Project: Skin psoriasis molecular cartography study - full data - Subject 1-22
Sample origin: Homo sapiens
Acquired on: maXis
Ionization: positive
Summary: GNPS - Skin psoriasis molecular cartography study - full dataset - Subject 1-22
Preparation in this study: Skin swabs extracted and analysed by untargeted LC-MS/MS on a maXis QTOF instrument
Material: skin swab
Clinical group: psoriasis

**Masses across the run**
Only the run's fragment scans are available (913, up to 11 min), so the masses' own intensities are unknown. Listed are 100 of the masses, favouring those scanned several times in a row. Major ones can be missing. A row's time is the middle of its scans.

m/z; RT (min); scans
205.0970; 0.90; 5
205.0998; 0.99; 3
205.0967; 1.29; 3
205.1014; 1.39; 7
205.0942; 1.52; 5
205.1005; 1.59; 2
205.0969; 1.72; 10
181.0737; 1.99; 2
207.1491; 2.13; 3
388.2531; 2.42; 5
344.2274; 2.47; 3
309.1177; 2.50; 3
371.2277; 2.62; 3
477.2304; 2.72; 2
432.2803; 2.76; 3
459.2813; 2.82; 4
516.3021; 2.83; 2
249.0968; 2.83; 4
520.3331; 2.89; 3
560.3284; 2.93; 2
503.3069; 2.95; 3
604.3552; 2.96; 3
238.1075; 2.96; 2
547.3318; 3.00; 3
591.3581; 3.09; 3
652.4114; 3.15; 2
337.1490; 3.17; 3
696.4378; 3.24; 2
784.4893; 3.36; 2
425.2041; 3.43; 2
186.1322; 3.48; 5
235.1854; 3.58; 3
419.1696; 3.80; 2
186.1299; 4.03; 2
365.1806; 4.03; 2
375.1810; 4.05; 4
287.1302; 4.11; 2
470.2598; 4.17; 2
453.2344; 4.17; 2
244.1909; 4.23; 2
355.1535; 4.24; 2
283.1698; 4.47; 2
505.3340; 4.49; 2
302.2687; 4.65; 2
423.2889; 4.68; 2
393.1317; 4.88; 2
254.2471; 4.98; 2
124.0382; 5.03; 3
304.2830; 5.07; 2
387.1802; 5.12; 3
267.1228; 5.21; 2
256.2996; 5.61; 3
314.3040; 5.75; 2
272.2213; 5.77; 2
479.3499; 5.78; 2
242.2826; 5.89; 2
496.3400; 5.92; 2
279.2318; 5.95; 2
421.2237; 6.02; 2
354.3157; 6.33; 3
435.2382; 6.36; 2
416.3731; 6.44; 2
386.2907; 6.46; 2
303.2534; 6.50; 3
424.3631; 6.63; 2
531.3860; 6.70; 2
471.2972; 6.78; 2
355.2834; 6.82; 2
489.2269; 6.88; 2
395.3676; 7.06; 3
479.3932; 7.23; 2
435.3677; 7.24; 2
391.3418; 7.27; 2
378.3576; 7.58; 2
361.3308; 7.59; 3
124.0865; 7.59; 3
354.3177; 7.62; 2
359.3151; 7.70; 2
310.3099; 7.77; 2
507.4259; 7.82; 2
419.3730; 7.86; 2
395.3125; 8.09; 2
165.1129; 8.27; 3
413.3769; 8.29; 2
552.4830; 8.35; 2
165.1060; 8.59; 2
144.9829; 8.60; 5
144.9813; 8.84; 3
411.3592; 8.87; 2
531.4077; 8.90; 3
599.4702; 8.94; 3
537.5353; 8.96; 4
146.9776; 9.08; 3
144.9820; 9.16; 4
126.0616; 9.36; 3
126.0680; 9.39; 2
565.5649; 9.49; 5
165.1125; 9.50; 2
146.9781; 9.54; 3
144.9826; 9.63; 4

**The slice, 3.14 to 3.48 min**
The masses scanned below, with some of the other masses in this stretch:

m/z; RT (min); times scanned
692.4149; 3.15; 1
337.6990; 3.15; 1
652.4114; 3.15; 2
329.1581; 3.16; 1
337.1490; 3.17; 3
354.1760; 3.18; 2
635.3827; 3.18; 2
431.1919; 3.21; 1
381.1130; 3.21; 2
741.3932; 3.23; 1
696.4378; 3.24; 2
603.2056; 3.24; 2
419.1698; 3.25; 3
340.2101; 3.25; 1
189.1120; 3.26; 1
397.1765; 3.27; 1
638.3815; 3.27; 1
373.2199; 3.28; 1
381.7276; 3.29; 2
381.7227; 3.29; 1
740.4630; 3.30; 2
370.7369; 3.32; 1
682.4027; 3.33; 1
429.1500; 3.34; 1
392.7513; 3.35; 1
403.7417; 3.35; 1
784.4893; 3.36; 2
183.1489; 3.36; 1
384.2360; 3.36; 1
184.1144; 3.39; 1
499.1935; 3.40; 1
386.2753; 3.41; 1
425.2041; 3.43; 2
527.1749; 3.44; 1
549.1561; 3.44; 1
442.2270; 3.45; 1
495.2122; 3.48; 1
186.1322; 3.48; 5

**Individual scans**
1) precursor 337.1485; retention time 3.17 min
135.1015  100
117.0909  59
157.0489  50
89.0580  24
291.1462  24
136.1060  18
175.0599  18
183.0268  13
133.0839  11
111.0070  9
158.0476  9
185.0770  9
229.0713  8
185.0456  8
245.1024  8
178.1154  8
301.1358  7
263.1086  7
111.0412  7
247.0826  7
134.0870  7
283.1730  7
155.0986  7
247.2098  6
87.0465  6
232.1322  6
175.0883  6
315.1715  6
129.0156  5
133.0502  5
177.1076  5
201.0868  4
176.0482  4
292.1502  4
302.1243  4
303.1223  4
[M+H]+ of C14H24O9; best candidate, uncertain: CCOCCOCCOC(=O)CC(O)(CC(=O)OCC)C(=O)O. Class: Carboxylic acids and derivatives.
Annotated peaks: 291.1462 C13H23O7+ (loss of CH2O2); 247.0826 C10H15O7+ (loss of C4H10O2); 245.1024 C11H17O6+ (loss of C3H8O3); 185.0456 C8H9O5+; 175.0599 C7H11O5+; 157.0489 C7H9O4+; 135.1015 C6H15O3+; 133.0502 C5H9O4+; 117.0909 C6H13O2+; 111.0070 C5H3O3+
Ranked candidates for C14H24O9 [M+H]+: 0.70 CCOCCOCCOC(=O)CC(O)(CC(=O)OCC)C(=O)O; 0.30 other

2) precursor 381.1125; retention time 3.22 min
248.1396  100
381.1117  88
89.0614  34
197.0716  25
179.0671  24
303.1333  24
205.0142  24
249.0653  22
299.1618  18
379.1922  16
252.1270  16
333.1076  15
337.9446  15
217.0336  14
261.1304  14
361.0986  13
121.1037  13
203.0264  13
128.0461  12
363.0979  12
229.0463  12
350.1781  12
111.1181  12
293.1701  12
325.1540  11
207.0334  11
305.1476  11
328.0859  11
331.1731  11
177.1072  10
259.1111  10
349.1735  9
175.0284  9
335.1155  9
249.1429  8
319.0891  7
Appears at about the same time as scan 1, and together they fit one molecule, C14H24O9, as [M+H]+ there and [M+2Na-H]+ here. Without that clue: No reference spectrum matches. No formula scored well. Precursor loses CH4S to 333.1076. Small ions: 111.1181 C8H15+.

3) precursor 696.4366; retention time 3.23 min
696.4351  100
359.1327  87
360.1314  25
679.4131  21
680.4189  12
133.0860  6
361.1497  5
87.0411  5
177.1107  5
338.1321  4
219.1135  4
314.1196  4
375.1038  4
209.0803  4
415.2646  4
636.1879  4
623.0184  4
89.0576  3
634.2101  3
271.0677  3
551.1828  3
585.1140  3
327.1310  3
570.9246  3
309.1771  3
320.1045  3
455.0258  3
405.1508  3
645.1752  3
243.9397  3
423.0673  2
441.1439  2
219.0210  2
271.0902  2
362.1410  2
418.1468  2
Ion formula probably C30H66NO16+. This scan alone may not settle the call.
Annotated peaks: 696.4351 C30H66NO16+ (precursor); 679.4131 C30H63O16+ (loss of NH3); 361.1497 C16H25O9+; 360.1314 C15H22NO9+; 359.1327 C16H23O9+; 209.0803 C11H13O4+; 133.0860 C6H13O3+

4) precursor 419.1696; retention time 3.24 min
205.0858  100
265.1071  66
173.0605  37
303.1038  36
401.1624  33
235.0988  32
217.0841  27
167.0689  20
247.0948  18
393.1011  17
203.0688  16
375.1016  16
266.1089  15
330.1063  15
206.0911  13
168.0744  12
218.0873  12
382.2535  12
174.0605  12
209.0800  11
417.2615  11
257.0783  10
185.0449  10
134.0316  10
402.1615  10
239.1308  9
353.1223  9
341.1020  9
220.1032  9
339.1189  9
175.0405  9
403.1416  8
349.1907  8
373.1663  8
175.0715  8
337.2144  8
[M+H]+ of C22H26O8; best candidate, uncertain: syringaresinol, COc1cc(C2OCC3C(c4cc(OC)c(O)c(OC)c4)OCC23)cc(OC)c1O. Class: Furanoid lignans.
Annotated peaks: 403.1416 C21H23O8+ (loss of CH4); 401.1624 C22H25O7+ (loss of H2O); 373.1663 C21H25O6+ (loss of CH2O2); 353.1223 C17H21O8+ (loss of C5H6); 341.1020 C19H17O6+; 303.1038 C20H15O3+; 265.1071 C14H17O5+; 247.0948 C14H15O4+; 209.0800 C11H13O4+; 205.0858 C12H13O3+; 203.0688 C12H11O3+; 185.0449 C8H9O5+; 175.0405 C10H7O3+; 173.0605 C11H9O2+
Ranked candidates for C22H26O8 [M+H]+: 0.58 syringaresinol, COc1cc(C2OCC3C(c4cc(OC)c(O)c(OC)c4)OCC23)cc(OC)c1O; 0.42 other

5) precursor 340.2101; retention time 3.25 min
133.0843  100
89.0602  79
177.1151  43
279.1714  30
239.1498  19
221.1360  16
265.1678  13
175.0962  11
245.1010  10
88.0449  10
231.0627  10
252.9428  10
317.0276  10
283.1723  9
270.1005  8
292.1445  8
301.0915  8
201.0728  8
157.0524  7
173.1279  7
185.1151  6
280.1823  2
Ion formula probably C16H31NNaO5+. Another ion of the same compound would help confirm this.

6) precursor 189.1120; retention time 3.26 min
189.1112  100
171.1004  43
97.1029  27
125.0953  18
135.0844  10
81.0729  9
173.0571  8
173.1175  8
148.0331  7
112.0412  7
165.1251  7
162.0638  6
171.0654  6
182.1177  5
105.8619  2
The ion is C9H17O4+. This scan alone may not settle the call.

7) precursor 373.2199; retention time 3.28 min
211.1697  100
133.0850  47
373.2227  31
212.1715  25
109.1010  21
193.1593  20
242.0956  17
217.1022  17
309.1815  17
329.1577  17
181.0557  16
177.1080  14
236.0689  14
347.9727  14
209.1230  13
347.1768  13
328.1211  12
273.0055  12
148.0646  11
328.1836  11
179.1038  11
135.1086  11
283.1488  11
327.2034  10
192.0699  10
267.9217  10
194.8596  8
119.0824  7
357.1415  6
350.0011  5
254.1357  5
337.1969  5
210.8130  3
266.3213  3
The ion is C19H33O7+. This scan alone may not settle the call. Much of the strong signal is not assigned to this ion.

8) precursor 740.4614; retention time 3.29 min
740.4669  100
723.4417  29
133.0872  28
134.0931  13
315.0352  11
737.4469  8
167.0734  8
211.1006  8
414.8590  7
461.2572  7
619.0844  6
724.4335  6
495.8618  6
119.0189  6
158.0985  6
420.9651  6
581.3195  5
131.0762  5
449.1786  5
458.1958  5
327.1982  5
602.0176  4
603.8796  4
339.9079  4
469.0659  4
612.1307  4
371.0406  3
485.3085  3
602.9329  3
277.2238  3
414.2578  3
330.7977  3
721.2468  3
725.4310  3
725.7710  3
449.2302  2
Ion formula probably C32H70NO17+. This scan alone may not settle the call.
Annotated peaks: 740.4669 C32H70NO17+ (precursor); 724.4335 C31H66NO17+ (loss of CH4); 723.4417 C32H67O17+ (loss of NH3); 461.2572 C19H41O12+; 315.0352 C12H11O10+; 211.1006 C14H13NO+•; 167.0734 C12H9N+•; 133.0872 C6H13O3+

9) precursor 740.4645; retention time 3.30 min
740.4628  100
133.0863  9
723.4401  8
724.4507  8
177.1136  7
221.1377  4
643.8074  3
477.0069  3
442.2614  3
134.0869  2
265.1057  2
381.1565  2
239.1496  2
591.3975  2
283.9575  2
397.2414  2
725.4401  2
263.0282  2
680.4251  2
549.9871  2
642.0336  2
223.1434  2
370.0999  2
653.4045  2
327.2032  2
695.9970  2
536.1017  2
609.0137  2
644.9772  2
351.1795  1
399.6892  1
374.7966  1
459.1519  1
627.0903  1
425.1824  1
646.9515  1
Ion formula probably C32H70NO17+. This scan alone may not settle the call.

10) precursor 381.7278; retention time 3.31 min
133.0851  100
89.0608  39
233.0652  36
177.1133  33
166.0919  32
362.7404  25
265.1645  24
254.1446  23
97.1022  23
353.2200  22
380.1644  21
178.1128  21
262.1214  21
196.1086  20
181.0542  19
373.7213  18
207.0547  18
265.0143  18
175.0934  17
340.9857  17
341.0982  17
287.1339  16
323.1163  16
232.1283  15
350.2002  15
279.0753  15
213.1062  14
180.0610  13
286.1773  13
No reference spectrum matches. No formula scored well. Small ions: 97.1022 C7H13+, 89.0608 C4H9O2+.

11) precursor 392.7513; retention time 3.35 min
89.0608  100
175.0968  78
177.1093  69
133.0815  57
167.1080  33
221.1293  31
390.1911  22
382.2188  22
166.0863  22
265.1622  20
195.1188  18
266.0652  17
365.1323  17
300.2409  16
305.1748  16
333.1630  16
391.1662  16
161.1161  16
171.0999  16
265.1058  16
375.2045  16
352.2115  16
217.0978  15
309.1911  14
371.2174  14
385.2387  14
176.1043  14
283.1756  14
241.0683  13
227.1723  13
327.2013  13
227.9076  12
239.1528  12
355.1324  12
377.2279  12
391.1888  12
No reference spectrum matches. No formula scored well. Small ions: 167.1080 C10H15O2+, 89.0608 C4H9O2+.

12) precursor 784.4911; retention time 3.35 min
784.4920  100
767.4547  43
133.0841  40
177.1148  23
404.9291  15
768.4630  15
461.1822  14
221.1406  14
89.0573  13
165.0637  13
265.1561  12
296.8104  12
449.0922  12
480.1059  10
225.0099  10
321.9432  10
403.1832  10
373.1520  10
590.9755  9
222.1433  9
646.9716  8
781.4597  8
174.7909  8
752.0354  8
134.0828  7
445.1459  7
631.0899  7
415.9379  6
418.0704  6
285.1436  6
Ion formula probably C34H74NO18+.

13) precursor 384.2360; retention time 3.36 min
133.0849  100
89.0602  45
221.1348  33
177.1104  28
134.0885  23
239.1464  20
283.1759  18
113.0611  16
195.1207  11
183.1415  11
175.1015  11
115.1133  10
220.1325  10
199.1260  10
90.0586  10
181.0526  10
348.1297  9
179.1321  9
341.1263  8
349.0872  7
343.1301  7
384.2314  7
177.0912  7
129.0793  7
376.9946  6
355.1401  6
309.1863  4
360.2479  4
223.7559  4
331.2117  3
Ion formula probably C20H34NO6+. This scan alone may not settle the call.

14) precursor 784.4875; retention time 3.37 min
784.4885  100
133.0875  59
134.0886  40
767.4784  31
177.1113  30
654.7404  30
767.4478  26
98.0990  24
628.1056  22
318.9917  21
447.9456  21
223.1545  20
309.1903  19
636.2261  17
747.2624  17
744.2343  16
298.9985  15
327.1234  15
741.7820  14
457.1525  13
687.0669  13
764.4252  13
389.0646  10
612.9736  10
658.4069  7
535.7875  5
Ion formula probably C34H74NO18+. This scan alone may not settle the call.

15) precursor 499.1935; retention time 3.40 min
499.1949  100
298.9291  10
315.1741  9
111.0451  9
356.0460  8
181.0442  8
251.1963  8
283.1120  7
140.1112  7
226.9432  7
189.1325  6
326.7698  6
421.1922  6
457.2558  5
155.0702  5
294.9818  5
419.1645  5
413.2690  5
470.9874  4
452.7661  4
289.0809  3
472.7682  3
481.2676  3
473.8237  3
Ion formula probably C25H32NaO9+. Another ion of the same compound would help confirm this.

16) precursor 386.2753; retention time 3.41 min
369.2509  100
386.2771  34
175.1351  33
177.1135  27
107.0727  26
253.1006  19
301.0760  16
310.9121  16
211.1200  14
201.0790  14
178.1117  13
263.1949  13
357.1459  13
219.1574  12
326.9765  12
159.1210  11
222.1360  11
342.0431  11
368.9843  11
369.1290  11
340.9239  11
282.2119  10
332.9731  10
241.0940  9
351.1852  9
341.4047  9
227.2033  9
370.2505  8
Ion formula probably C17H40NO8+. Another ion of the same compound would help confirm this.
Annotated peaks: 386.2771 C17H40NO8+ (precursor); 369.2509 C17H37O8+ (loss of NH3); 211.1200 C11H17NO3+•; 177.1135 C8H17O4+; 175.1351 C12H17N+•

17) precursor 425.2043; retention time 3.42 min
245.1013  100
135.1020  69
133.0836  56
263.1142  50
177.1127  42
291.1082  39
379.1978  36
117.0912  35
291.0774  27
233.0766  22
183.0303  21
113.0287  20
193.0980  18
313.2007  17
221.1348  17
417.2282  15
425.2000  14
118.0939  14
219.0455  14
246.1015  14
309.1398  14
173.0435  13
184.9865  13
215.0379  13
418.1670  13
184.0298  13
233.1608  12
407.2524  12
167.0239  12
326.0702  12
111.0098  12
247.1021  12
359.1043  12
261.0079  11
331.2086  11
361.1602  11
Ion formula probably C18H33O11+. This scan alone may not settle the call.
Annotated peaks: 425.2000 C18H33O11+ (precursor); 379.1978 C17H31O9+ (loss of CH2O2); 313.2007 C17H29O5+; 291.1082 C12H19O8+; 263.1142 C11H19O7+; 245.1013 C11H17O6+; 183.0303 C8H7O5+; 177.1127 C8H17O4+; 173.0435 C7H9O5+; 135.1020 C6H15O3+; 117.0912 C6H13O2+

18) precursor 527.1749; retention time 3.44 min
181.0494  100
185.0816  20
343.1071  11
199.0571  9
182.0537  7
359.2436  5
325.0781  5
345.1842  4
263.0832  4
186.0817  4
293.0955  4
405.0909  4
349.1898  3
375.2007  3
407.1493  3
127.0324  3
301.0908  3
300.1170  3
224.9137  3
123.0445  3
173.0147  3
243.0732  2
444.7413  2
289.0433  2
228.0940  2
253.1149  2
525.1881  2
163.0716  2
C24H31O13+; most likely C24H30O13 as [M+H]+. No structure assigned.
Annotated peaks: 325.0781 C11H17O11+; 185.0816 C9H13O4+; 181.0494 C9H9O4+
Ranked candidates for C24H30O13 [M+H]+: 0.21 COc1cc(C(=O)OCC2OC(Oc3cc(OC)c(OC)c(OC)c3)C(O)C(O)C2O)cc(OC)c1O; 0.79 other

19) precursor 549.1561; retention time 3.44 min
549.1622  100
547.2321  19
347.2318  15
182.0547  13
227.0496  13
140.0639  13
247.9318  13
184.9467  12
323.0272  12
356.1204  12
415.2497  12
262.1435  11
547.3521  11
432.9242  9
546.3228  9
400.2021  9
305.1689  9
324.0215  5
Comes out with scan 18, and together they fit one molecule, C24H30O13, as [M+H]+ there and [M+Na]+ here. The ion is then C24H30NaO13+.

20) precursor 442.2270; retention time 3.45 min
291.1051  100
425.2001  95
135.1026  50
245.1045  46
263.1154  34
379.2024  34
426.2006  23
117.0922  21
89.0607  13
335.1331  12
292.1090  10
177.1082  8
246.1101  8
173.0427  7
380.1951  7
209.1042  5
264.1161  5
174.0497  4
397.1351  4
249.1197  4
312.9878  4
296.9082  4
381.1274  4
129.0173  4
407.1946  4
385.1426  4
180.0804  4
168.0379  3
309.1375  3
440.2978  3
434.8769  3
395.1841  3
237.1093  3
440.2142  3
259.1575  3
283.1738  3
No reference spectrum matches. No formula scored well. Precursor loses NH3 to 425.2001. Small ions: 117.0922 C6H13O2+, 89.0607 C4H9O2+.

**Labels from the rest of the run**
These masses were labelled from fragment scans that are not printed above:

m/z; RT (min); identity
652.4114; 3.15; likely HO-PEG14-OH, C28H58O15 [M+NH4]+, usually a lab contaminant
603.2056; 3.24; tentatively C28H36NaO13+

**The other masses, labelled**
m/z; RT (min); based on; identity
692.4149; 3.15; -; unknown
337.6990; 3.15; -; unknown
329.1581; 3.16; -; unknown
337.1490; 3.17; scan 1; tentatively CCOCCOCCOC(=O)CC(O)(CC(=O)OCC)C(=O)O, C14H24O9 [M+H]+
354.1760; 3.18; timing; probably [M+NH4]+ of the molecule that gives 337.1490 (tentatively CCOCCOCCOC(=O)CC(O)(CC(=O)OCC)C(=O)O)
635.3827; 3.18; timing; probably [M+H]+ of the molecule that gives 652.4114 (likely HO-PEG14-OH), usually a lab contaminant
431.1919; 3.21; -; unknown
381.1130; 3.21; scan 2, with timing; probably [M+2Na-H]+ of the molecule that gives 337.1490 (tentatively CCOCCOCCOC(=O)CC(O)(CC(=O)OCC)C(=O)O)
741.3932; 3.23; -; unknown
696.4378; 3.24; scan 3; tentatively C30H66NO16+, in a PEG-type series, so probably a contaminant
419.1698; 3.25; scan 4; tentatively syringaresinol, C22H26O8 [M+H]+
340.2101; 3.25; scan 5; tentatively C16H31NNaO5+
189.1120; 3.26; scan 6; probably C9H17O4+
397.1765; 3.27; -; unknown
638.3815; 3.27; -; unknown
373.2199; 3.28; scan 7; probably C19H33O7+ (the spectrum may be mixed)
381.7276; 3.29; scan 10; unknown
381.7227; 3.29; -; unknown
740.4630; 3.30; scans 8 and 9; tentatively C32H70NO17+, in a PEG-type series, so probably a contaminant
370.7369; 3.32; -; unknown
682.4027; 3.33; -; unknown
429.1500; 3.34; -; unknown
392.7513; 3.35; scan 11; unknown
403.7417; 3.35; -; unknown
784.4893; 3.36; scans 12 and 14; tentatively C34H74NO18+, in a PEG-type series, so probably a contaminant
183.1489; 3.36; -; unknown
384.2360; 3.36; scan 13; tentatively C20H34NO6+
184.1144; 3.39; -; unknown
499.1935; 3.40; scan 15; tentatively C25H32NaO9+
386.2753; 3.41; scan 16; tentatively C17H40NO8+
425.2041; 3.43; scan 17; tentatively C18H33O11+
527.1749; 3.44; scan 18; probably C24H30O13 [M+H]+
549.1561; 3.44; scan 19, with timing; probably [M+Na]+ of the molecule that gives 527.1749 (C24H30O13)
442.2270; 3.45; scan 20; unknown
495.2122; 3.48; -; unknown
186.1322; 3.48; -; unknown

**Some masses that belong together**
- At 3.15 min, 2 masses probably come from one molecule, likely HO-PEG14-OH (C28H58O15), usually a lab contaminant: 652.4114 [M+NH4]+ and 635.3827 [M+H]+.
- At 3.17 min, 3 masses probably come from one molecule, tentatively CCOCCOCCOC(=O)CC(O)(CC(=O)OCC)C(=O)O (C14H24O9): 337.1490 [M+H]+, 354.1760 [M+NH4]+ and 381.1130 [M+2Na-H]+.
- At 3.44 min, 2 masses probably come from one molecule, C24H30O13: 527.1749 [M+H]+ and 549.1561 [M+Na]+.